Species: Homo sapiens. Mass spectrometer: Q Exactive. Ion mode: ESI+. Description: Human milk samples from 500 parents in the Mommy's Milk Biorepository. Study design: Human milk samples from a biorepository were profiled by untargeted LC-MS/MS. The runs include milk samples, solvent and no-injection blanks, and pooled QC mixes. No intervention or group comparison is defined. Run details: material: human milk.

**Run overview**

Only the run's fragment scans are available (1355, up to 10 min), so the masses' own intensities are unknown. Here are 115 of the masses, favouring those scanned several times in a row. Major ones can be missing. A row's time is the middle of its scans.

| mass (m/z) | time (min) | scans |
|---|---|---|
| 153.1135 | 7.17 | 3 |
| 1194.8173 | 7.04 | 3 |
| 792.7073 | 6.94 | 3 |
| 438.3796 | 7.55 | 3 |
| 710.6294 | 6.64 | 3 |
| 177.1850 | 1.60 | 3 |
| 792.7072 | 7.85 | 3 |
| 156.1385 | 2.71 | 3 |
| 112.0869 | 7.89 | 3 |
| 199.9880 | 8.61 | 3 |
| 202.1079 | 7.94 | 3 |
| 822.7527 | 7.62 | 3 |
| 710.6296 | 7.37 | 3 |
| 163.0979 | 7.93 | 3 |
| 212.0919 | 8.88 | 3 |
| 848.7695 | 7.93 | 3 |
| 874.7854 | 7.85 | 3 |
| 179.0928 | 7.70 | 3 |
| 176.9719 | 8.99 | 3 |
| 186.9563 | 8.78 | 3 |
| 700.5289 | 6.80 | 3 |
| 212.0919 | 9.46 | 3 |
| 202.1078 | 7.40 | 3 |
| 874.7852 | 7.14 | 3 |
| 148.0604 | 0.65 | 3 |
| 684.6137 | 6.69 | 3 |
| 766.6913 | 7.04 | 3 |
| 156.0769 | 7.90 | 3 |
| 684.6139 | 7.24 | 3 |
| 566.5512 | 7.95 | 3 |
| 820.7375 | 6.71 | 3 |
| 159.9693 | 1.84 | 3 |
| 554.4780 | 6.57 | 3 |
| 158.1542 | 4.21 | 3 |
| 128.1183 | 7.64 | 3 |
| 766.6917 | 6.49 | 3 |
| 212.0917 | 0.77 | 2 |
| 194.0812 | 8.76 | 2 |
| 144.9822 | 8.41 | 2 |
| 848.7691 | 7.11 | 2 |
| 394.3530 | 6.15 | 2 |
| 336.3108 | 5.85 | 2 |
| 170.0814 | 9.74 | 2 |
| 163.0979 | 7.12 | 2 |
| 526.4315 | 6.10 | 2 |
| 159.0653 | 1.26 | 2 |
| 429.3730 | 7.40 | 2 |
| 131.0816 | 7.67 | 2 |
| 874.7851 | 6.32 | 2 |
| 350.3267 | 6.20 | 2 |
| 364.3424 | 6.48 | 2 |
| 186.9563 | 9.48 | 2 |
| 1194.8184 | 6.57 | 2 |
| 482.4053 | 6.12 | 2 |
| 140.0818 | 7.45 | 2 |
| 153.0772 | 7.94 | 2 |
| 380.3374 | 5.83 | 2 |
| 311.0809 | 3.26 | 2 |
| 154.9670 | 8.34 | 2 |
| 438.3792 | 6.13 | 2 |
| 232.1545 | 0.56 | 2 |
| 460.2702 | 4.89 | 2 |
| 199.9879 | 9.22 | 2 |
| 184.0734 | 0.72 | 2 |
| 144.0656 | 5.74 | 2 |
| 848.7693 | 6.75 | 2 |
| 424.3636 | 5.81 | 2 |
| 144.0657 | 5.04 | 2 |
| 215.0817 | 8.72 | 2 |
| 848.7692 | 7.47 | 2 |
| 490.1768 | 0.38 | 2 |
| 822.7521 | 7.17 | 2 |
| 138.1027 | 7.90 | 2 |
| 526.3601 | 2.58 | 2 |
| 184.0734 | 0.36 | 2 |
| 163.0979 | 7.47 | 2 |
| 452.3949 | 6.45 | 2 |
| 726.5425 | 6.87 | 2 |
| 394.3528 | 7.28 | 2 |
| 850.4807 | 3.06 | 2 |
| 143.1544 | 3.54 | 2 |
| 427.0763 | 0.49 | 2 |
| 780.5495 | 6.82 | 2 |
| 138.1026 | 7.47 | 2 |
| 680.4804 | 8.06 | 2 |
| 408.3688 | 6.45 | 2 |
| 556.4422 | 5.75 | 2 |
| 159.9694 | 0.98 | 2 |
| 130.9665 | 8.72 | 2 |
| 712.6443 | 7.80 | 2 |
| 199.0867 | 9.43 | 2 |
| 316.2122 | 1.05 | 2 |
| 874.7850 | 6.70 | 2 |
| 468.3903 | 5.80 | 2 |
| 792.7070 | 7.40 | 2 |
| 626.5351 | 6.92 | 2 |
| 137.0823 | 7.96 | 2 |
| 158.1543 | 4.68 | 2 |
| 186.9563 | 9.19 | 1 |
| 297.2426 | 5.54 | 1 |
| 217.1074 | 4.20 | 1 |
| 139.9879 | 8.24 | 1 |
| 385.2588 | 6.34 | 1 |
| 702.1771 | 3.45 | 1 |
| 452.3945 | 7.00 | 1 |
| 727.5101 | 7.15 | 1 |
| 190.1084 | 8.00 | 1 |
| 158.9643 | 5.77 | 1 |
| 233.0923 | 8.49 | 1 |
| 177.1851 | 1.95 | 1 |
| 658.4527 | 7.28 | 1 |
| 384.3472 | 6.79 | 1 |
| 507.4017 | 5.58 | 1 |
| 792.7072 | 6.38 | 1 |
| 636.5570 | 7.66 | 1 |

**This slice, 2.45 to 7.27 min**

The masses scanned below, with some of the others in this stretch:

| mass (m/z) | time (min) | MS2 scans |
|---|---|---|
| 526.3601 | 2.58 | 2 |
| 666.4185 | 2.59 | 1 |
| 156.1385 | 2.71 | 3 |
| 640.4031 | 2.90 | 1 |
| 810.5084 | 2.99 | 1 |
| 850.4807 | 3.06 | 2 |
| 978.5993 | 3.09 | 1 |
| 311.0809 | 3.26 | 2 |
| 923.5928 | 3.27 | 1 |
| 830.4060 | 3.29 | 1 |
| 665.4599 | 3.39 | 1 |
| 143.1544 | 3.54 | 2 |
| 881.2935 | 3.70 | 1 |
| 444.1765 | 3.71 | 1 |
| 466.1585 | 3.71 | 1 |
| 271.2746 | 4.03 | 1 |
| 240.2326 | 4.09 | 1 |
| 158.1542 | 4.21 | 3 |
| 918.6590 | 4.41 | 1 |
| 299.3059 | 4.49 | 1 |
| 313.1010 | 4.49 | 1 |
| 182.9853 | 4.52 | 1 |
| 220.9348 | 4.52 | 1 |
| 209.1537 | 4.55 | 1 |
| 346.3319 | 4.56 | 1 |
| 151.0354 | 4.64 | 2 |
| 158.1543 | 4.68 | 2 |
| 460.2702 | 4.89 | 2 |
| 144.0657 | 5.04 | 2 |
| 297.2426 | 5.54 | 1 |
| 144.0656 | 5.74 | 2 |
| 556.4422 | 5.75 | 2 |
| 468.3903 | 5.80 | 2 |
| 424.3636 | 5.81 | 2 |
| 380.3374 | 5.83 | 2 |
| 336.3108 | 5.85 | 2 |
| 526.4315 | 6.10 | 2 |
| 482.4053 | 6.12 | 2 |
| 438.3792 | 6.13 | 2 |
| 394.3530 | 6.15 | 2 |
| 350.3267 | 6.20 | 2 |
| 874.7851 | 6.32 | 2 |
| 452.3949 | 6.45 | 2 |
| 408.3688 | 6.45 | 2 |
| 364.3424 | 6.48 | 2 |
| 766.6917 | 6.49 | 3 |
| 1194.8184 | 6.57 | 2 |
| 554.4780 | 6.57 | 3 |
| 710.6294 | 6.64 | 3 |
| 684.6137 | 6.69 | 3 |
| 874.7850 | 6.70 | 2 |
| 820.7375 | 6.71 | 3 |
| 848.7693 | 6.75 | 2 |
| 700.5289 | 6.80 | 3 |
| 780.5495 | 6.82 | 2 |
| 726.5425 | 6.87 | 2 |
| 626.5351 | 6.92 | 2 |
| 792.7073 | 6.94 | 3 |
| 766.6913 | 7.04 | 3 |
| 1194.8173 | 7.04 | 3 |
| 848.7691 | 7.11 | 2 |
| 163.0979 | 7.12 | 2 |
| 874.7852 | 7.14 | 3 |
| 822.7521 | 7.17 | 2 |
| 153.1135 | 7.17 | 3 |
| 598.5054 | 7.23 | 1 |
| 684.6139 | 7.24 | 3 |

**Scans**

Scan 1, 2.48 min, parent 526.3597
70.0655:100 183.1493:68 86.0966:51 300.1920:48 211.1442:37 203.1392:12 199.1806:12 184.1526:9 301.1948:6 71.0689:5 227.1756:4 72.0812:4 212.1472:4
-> Small ions: 86.0966 C5H12N+, 70.0655 C4H8N+.

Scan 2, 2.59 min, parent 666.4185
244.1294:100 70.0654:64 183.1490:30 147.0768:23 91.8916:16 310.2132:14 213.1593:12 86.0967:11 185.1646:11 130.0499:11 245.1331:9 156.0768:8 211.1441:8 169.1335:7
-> Small ions: 169.1335 C9H17N2O+, 156.0768 C6H10N3O2+, 147.0768 C5H11N2O3+, 130.0499 C5H8NO3+, 86.0967 C5H12N+, 70.0654 C4H8N+.

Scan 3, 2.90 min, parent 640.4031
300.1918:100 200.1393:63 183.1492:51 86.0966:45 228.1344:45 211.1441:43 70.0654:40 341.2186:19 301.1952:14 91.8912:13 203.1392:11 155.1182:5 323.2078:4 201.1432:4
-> Ion C30H54N7O8+, likely [M+H]+ of C30H53N7O8; structure open.
Chance of each structure for C30H53N7O8 [M+H]+: CCC(C)C(N)C(=O)NC(CCC(N)=O)C(=O)NC(C(=O)N1CCCC1C(=O)NC(C(=O)NC(C)C(=O)O)C(C)CC)C(C)C (in silico): 0.11; none of these: 0.89
Annotated peaks: m/z 70.0654 C4H8N+; m/z 86.0966 C5H12N+; m/z 155.1182 C8H15N2O+; m/z 183.1492 C10H19N2O+; m/z 200.1393 C9H18N3O2+; m/z 203.1392 C9H19N2O3+; m/z 211.1441 C11H19N2O2+; m/z 228.1344 C10H18N3O3+; m/z 300.1918 C14H26N3O4+; m/z 323.2078 C16H27N4O3+; m/z 341.2186 C16H29N4O4+

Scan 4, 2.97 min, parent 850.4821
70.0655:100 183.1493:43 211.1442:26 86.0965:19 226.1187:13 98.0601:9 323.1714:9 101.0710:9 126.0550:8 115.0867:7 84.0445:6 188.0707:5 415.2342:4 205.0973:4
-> Small ions: 126.0550 C6H8NO2+, 115.0867 C5H11N2O+, 101.0710 C4H9N2O+, 98.0601 C5H8NO+, 86.0965 C5H12N+, 84.0445 C4H6NO+, 70.0655 C4H8N+.

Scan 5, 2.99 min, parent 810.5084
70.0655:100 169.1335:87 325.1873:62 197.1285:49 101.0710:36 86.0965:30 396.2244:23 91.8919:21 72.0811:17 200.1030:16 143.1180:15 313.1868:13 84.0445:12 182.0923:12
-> Small ions: 169.1335 C9H17N2O+, 143.1180 C7H15N2O+, 101.0710 C4H9N2O+, 86.0965 C5H12N+, 84.0445 C4H6NO+, 72.0811 C4H10N+, 70.0655 C4H8N+.

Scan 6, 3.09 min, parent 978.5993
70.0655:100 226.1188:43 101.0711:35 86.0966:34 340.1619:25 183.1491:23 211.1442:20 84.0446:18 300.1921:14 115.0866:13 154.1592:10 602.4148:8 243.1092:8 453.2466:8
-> Small ions: 154.1592 C10H20N+, 115.0866 C5H11N2O+, 101.0711 C4H9N2O+, 86.0966 C5H12N+, 84.0446 C4H6NO+, 70.0655 C4H8N+.

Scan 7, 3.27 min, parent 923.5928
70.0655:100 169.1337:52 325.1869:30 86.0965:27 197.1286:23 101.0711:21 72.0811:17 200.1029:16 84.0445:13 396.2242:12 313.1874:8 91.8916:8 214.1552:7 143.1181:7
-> Small ions: 169.1337 C9H17N2O+, 143.1181 C7H15N2O+, 101.0711 C4H9N2O+, 86.0965 C5H12N+, 84.0445 C4H6NO+, 72.0811 C4H10N+, 70.0655 C4H8N+.

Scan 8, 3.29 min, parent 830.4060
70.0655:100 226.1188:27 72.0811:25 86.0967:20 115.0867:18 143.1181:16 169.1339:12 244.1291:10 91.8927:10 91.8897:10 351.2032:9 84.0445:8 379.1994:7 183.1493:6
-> Small ions: 169.1339 C9H17N2O+, 143.1181 C7H15N2O+, 115.0867 C5H11N2O+, 86.0967 C5H12N+, 84.0445 C4H6NO+, 72.0811 C4H10N+, 70.0655 C4H8N+.

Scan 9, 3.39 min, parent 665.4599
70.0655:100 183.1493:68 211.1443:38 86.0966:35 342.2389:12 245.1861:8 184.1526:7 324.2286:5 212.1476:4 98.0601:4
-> Best ion formula, uncertain: C34H61N6O7+. Class: Carboxylic acids and derivatives.
Annotated peaks: m/z 70.0655 C4H8N+; m/z 86.0966 C5H12N+; m/z 183.1493 C10H19N2O+; m/z 211.1443 C11H19N2O2+; m/z 245.1861 C12H25N2O3+; m/z 324.2286 C17H30N3O3+; m/z 342.2389 C17H32N3O4+

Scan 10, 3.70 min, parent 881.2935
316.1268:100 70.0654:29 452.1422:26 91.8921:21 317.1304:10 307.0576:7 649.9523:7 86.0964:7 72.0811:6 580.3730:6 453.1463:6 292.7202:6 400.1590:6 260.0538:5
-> Small ions: 86.0964 C5H12N+, 72.0811 C4H10N+, 70.0654 C4H8N+.

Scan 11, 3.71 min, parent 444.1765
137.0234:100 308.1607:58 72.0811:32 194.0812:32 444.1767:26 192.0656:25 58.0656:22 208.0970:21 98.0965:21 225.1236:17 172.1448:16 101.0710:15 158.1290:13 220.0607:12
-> [M+H]+ of C22H25N3O7, probably Photobactin, CC1OC(c2cccc(O)c2O)=NC1C(=O)NCCCCNC(=O)c1cccc(O)c1O. Class: Benzene and substituted derivatives.
Chance of each structure for C22H25N3O7 [M+H]+: Photobactin, CC1OC(c2cccc(O)c2O)=NC1C(=O)NCCCCNC(=O)c1cccc(O)c1O: 0.72; none of these: 0.28
Annotated peaks: m/z 58.0656 C3H8N+; m/z 72.0811 C4H10N+; m/z 98.0965 C6H12N+; m/z 101.0710 C4H9N2O+; m/z 137.0234 C7H5O3+; m/z 158.1290 C7H16N3O+; m/z 172.1448 C8H18N3O+; m/z 192.0656 C10H10NO3+; m/z 194.0812 C10H12NO3+; m/z 208.0970 C11H14NO3+; m/z 220.0607 C11H10NO4+; m/z 225.1236 C11H17N2O3+; m/z 308.1607 C15H22N3O4+ (loss of C7H4O3); m/z 444.1767 C22H26N3O7+ (precursor)

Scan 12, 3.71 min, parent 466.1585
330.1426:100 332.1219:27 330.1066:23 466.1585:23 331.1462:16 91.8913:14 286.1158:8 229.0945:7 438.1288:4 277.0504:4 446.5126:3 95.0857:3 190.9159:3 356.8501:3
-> Appears at about the same time as scan 11, and the two masses fit one molecule, C22H25N3O7, as [M+H]+ there and [M+Na]+ here. [M+Na]+ of C22H25N3O7, probably Photobactin, CC1OC(c2cccc(O)c2O)=NC1C(=O)NCCCCNC(=O)c1cccc(O)c1O. Class: Benzene and substituted derivatives. Another ion of the same compound would help confirm this.
Annotated peaks: m/z 229.0945 C11H14N2NaO2+; m/z 286.1158 C13H17N3NaO3+ (loss of C9H8O4); m/z 330.1066 C14H17N3NaO5+ (loss of C8H8O2); m/z 330.1426 C15H21N3NaO4+ (loss of C7H4O3); m/z 332.1219 C14H19N3NaO5+ (loss of C8H6O2); m/z 466.1585 C22H25N3NaO7+ (precursor)

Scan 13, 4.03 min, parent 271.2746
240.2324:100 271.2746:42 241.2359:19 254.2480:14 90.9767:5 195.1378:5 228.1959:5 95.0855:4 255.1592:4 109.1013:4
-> Tentatively N-[3-(methylamino)propyl]dodecanamide, CCCCCCCCCCCC(=O)NCCCNC or a related isomer (C16H34N2O, [M+H]+).
Annotated peaks: m/z 95.0855 C7H11+; m/z 240.2324 C15H30NO+ (loss of CH5N); m/z 254.2480 C16H32NO+ (loss of NH3); m/z 271.2746 C16H35N2O+ (precursor)

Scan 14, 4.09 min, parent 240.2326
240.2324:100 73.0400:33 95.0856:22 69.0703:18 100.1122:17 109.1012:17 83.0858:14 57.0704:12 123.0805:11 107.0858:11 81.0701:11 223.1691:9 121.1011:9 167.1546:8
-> Best ion formula, uncertain: C15H30NO+. May be an in-source fragment.
Annotated peaks: m/z 57.0704 C4H9+ (loss of C11H21NO); m/z 69.0703 C5H9+ (loss of C10H21NO); m/z 81.0701 C6H9+ (loss of C9H21NO); m/z 83.0858 C6H11+ (loss of C9H19NO); m/z 95.0856 C7H11+ (loss of C8H19NO); m/z 100.1122 C6H14N+ (loss of C9H16O); m/z 107.0858 C8H11+; m/z 109.1012 C8H13+ (loss of C7H17NO); m/z 121.1011 C9H13+; m/z 123.0805 C8H11O+; m/z 240.2324 C15H30NO+ (precursor)

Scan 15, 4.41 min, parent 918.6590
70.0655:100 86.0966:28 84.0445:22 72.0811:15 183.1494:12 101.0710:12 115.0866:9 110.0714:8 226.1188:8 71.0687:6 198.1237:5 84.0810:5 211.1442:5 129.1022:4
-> Small ions: 115.0866 C5H11N2O+, 110.0714 C5H8N3+, 101.0710 C4H9N2O+, 86.0966 C5H12N+, 84.0810 C5H10N+, 84.0445 C4H6NO+, 72.0811 C4H10N+, 70.0655 C4H8N+.

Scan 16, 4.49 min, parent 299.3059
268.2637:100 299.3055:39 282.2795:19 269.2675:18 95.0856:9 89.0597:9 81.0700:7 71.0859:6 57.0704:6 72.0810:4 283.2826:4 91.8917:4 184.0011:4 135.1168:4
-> Tentatively N-[3-(methylamino)propyl]tetradecanamide, CCCCCCCCCCCCCC(=O)NCCCNC or a related isomer (C18H38N2O, [M+H]+).
Annotated peaks: m/z 57.0704 C4H9+; m/z 71.0859 C5H11+; m/z 72.0810 C4H10N+; m/z 81.0700 C6H9+; m/z 95.0856 C7H11+; m/z 268.2637 C17H34NO+ (loss of CH5N); m/z 282.2795 C18H36NO+ (loss of NH3); m/z 299.3055 C18H39N2O+ (precursor)

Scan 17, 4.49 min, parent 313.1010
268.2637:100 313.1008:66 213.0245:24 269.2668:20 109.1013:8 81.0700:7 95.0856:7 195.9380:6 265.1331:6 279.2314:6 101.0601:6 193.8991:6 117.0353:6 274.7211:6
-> Small ions: 109.1013 C8H13+, 101.0601 C5H9O2+, 95.0856 C7H11+, 81.0700 C6H9+.

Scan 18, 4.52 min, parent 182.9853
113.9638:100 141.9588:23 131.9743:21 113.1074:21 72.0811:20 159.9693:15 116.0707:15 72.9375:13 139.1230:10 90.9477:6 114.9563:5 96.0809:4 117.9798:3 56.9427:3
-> Likely inorganic or metal-containing ion.

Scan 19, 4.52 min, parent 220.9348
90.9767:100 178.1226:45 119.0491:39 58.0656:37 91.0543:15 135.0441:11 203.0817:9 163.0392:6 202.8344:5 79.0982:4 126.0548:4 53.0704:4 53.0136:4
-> Not annotated.

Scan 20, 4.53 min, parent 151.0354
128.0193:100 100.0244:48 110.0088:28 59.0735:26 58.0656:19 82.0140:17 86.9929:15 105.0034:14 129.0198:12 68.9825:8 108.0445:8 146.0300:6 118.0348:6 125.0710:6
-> Reads as magnesium adduct ion (MgC5H7N2O2+). A better scan would help confirm this.

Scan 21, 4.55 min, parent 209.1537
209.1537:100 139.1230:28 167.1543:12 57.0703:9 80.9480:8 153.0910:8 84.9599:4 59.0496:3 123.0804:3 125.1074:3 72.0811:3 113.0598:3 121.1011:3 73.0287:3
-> Best ion formula, uncertain: C13H21O2+. A better scan would help confirm this.

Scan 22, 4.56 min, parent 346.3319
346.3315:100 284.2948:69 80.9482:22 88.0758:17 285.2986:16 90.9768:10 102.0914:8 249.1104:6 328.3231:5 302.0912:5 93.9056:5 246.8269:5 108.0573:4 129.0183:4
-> Tentatively 2-[2-(2-hydroxyethoxy)ethyl-tetradecylamino]ethanol, CCCCCCCCCCCCCCN(CCO)CCOCCO or a related isomer (C20H43NO3, [M+H]+).
Annotated peaks: m/z 88.0758 C4H10NO+; m/z 102.0914 C5H12NO+; m/z 284.2948 C18H38NO+ (loss of C2H6O2); m/z 346.3315 C20H44NO3+ (precursor)

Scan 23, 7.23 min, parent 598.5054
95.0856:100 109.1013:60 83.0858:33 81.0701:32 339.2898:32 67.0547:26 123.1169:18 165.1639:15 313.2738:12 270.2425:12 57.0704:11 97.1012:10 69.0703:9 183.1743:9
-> Best ion formula, uncertain: C35H68NO6+.
Chance of each structure for C35H64O6 [M+NH4]+: Corossoline, CCCCCCCCCCCCC(O)C1CCC(C(O)CCCCC(O)CCCCCCCC2=CC(C)OC2=O)O1: 0.05; 4-deoxyannoreticuin, CCCCCCCCCCCCC(O)C1CCC(C(O)CCCCCC(O)CCCCCCC2=CC(C)OC2=O)O1: 0.03; Murisolin, CCCCCCCCCCCCC(O)C1CCC(C(O)CCCCCCCCCCC(O)CC2=CC(C)OC2=O)O1: 0.03; none of these: 0.89
Annotated peaks: m/z 57.0704 C4H9+; m/z 67.0547 C5H7+; m/z 69.0703 C5H9+; m/z 81.0701 C6H9+; m/z 83.0858 C6H11+; m/z 95.0856 C7H11+; m/z 97.1012 C7H13+; m/z 109.1013 C8H13+; m/z 123.1169 C9H15+; m/z 165.1639 C12H21+; m/z 183.1743 C12H23O+; m/z 270.2425 C16H32NO2+; m/z 313.2738 C19H37O3+; m/z 339.2898 C21H39O3+

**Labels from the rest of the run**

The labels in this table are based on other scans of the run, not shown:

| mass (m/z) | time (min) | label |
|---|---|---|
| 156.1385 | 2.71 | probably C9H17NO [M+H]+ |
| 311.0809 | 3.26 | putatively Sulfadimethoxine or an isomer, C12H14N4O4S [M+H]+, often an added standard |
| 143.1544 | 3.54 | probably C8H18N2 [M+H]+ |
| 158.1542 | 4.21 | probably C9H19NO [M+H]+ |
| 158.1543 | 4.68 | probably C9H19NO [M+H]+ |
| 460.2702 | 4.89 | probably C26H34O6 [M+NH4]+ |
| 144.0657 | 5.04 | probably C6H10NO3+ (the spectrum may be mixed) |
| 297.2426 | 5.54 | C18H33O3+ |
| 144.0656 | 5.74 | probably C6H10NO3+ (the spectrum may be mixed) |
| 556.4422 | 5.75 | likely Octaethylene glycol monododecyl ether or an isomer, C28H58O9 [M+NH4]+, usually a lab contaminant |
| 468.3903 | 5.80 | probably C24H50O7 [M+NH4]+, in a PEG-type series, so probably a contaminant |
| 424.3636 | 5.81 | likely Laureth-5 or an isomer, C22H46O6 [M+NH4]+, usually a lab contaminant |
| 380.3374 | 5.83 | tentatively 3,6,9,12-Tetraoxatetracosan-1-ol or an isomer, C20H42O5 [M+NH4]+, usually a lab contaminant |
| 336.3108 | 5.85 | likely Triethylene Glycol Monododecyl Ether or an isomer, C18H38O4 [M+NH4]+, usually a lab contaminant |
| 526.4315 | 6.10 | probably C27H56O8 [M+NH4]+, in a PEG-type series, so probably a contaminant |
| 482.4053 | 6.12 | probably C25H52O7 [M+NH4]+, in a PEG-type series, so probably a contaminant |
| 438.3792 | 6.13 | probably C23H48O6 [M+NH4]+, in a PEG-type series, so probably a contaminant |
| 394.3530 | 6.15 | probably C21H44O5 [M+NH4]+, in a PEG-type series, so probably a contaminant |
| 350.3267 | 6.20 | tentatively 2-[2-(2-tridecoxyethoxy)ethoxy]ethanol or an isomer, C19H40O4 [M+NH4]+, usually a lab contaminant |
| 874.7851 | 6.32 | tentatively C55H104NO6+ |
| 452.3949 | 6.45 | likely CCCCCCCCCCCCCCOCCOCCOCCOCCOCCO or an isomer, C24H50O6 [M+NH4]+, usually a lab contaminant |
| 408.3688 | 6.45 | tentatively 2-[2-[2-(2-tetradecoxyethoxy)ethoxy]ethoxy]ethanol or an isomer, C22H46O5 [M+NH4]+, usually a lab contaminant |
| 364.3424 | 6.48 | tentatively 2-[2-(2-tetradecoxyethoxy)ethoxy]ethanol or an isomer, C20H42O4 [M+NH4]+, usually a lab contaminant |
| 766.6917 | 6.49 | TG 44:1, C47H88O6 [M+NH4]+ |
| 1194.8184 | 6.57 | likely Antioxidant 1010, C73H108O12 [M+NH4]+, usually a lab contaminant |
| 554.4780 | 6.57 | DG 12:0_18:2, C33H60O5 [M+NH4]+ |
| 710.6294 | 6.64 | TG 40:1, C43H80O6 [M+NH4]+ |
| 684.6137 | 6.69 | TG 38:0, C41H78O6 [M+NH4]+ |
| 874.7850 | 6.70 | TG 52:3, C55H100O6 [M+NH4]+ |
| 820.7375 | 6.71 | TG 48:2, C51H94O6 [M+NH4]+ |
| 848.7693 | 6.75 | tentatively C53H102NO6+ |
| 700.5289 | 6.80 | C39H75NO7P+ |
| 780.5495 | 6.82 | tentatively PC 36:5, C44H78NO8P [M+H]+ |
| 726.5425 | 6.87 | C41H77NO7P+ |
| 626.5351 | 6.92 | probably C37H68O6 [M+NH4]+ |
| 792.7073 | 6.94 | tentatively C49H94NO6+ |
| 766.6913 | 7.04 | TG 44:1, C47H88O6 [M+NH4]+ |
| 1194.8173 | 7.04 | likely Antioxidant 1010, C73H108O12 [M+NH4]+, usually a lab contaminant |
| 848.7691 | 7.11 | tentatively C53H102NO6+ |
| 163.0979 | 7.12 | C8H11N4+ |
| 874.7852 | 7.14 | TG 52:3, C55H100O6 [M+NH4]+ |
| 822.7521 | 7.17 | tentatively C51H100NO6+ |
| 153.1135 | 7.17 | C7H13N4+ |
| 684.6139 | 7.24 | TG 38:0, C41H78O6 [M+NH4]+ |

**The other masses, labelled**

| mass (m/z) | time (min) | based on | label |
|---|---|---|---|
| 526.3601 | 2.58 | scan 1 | no label |
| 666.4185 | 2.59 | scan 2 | no label |
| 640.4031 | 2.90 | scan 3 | probably C30H53N7O8 [M+H]+ |
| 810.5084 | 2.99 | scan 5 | no label |
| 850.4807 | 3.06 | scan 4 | no label |
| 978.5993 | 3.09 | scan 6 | no label |
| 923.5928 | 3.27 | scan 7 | no label |
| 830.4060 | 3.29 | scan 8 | no label |
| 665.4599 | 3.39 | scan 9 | tentatively C34H61N6O7+ |
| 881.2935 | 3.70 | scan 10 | no label |
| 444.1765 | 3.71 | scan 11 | likely Photobactin, C22H25N3O7 [M+H]+ |
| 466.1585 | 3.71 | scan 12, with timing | probably [M+Na]+ of the molecule that gives 444.1765 (likely Photobactin) |
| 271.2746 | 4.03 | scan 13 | tentatively N-[3-(methylamino)propyl]dodecanamide or an isomer, C16H34N2O [M+H]+, usually a lab contaminant |
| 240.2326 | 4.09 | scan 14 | tentatively C15H30NO+ |
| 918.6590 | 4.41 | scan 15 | no label |
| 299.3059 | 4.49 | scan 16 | tentatively N-[3-(methylamino)propyl]tetradecanamide or an isomer, C18H38N2O [M+H]+, usually a lab contaminant |
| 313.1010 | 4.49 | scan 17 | no label |
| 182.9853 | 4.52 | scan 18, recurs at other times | probably an inorganic or metal-containing ion (perhaps background, or a peak's tail) |
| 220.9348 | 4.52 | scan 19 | no label |
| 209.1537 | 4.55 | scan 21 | tentatively C13H21O2+ |
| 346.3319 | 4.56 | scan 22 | tentatively 2-[2-(2-hydroxyethoxy)ethyl-tetradecylamino]ethanol or an isomer, C20H43NO3 [M+H]+, usually a lab contaminant |
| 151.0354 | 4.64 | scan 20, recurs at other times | probably a magnesium adduct ion (perhaps background, or a peak's tail) |
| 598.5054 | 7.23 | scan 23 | tentatively C35H68NO6+ |

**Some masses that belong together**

- At 3.71 min, 2 masses probably come from one molecule, likely Photobactin (C22H25N3O7): 444.1765 [M+H]+ and 466.1585 [M+Na]+.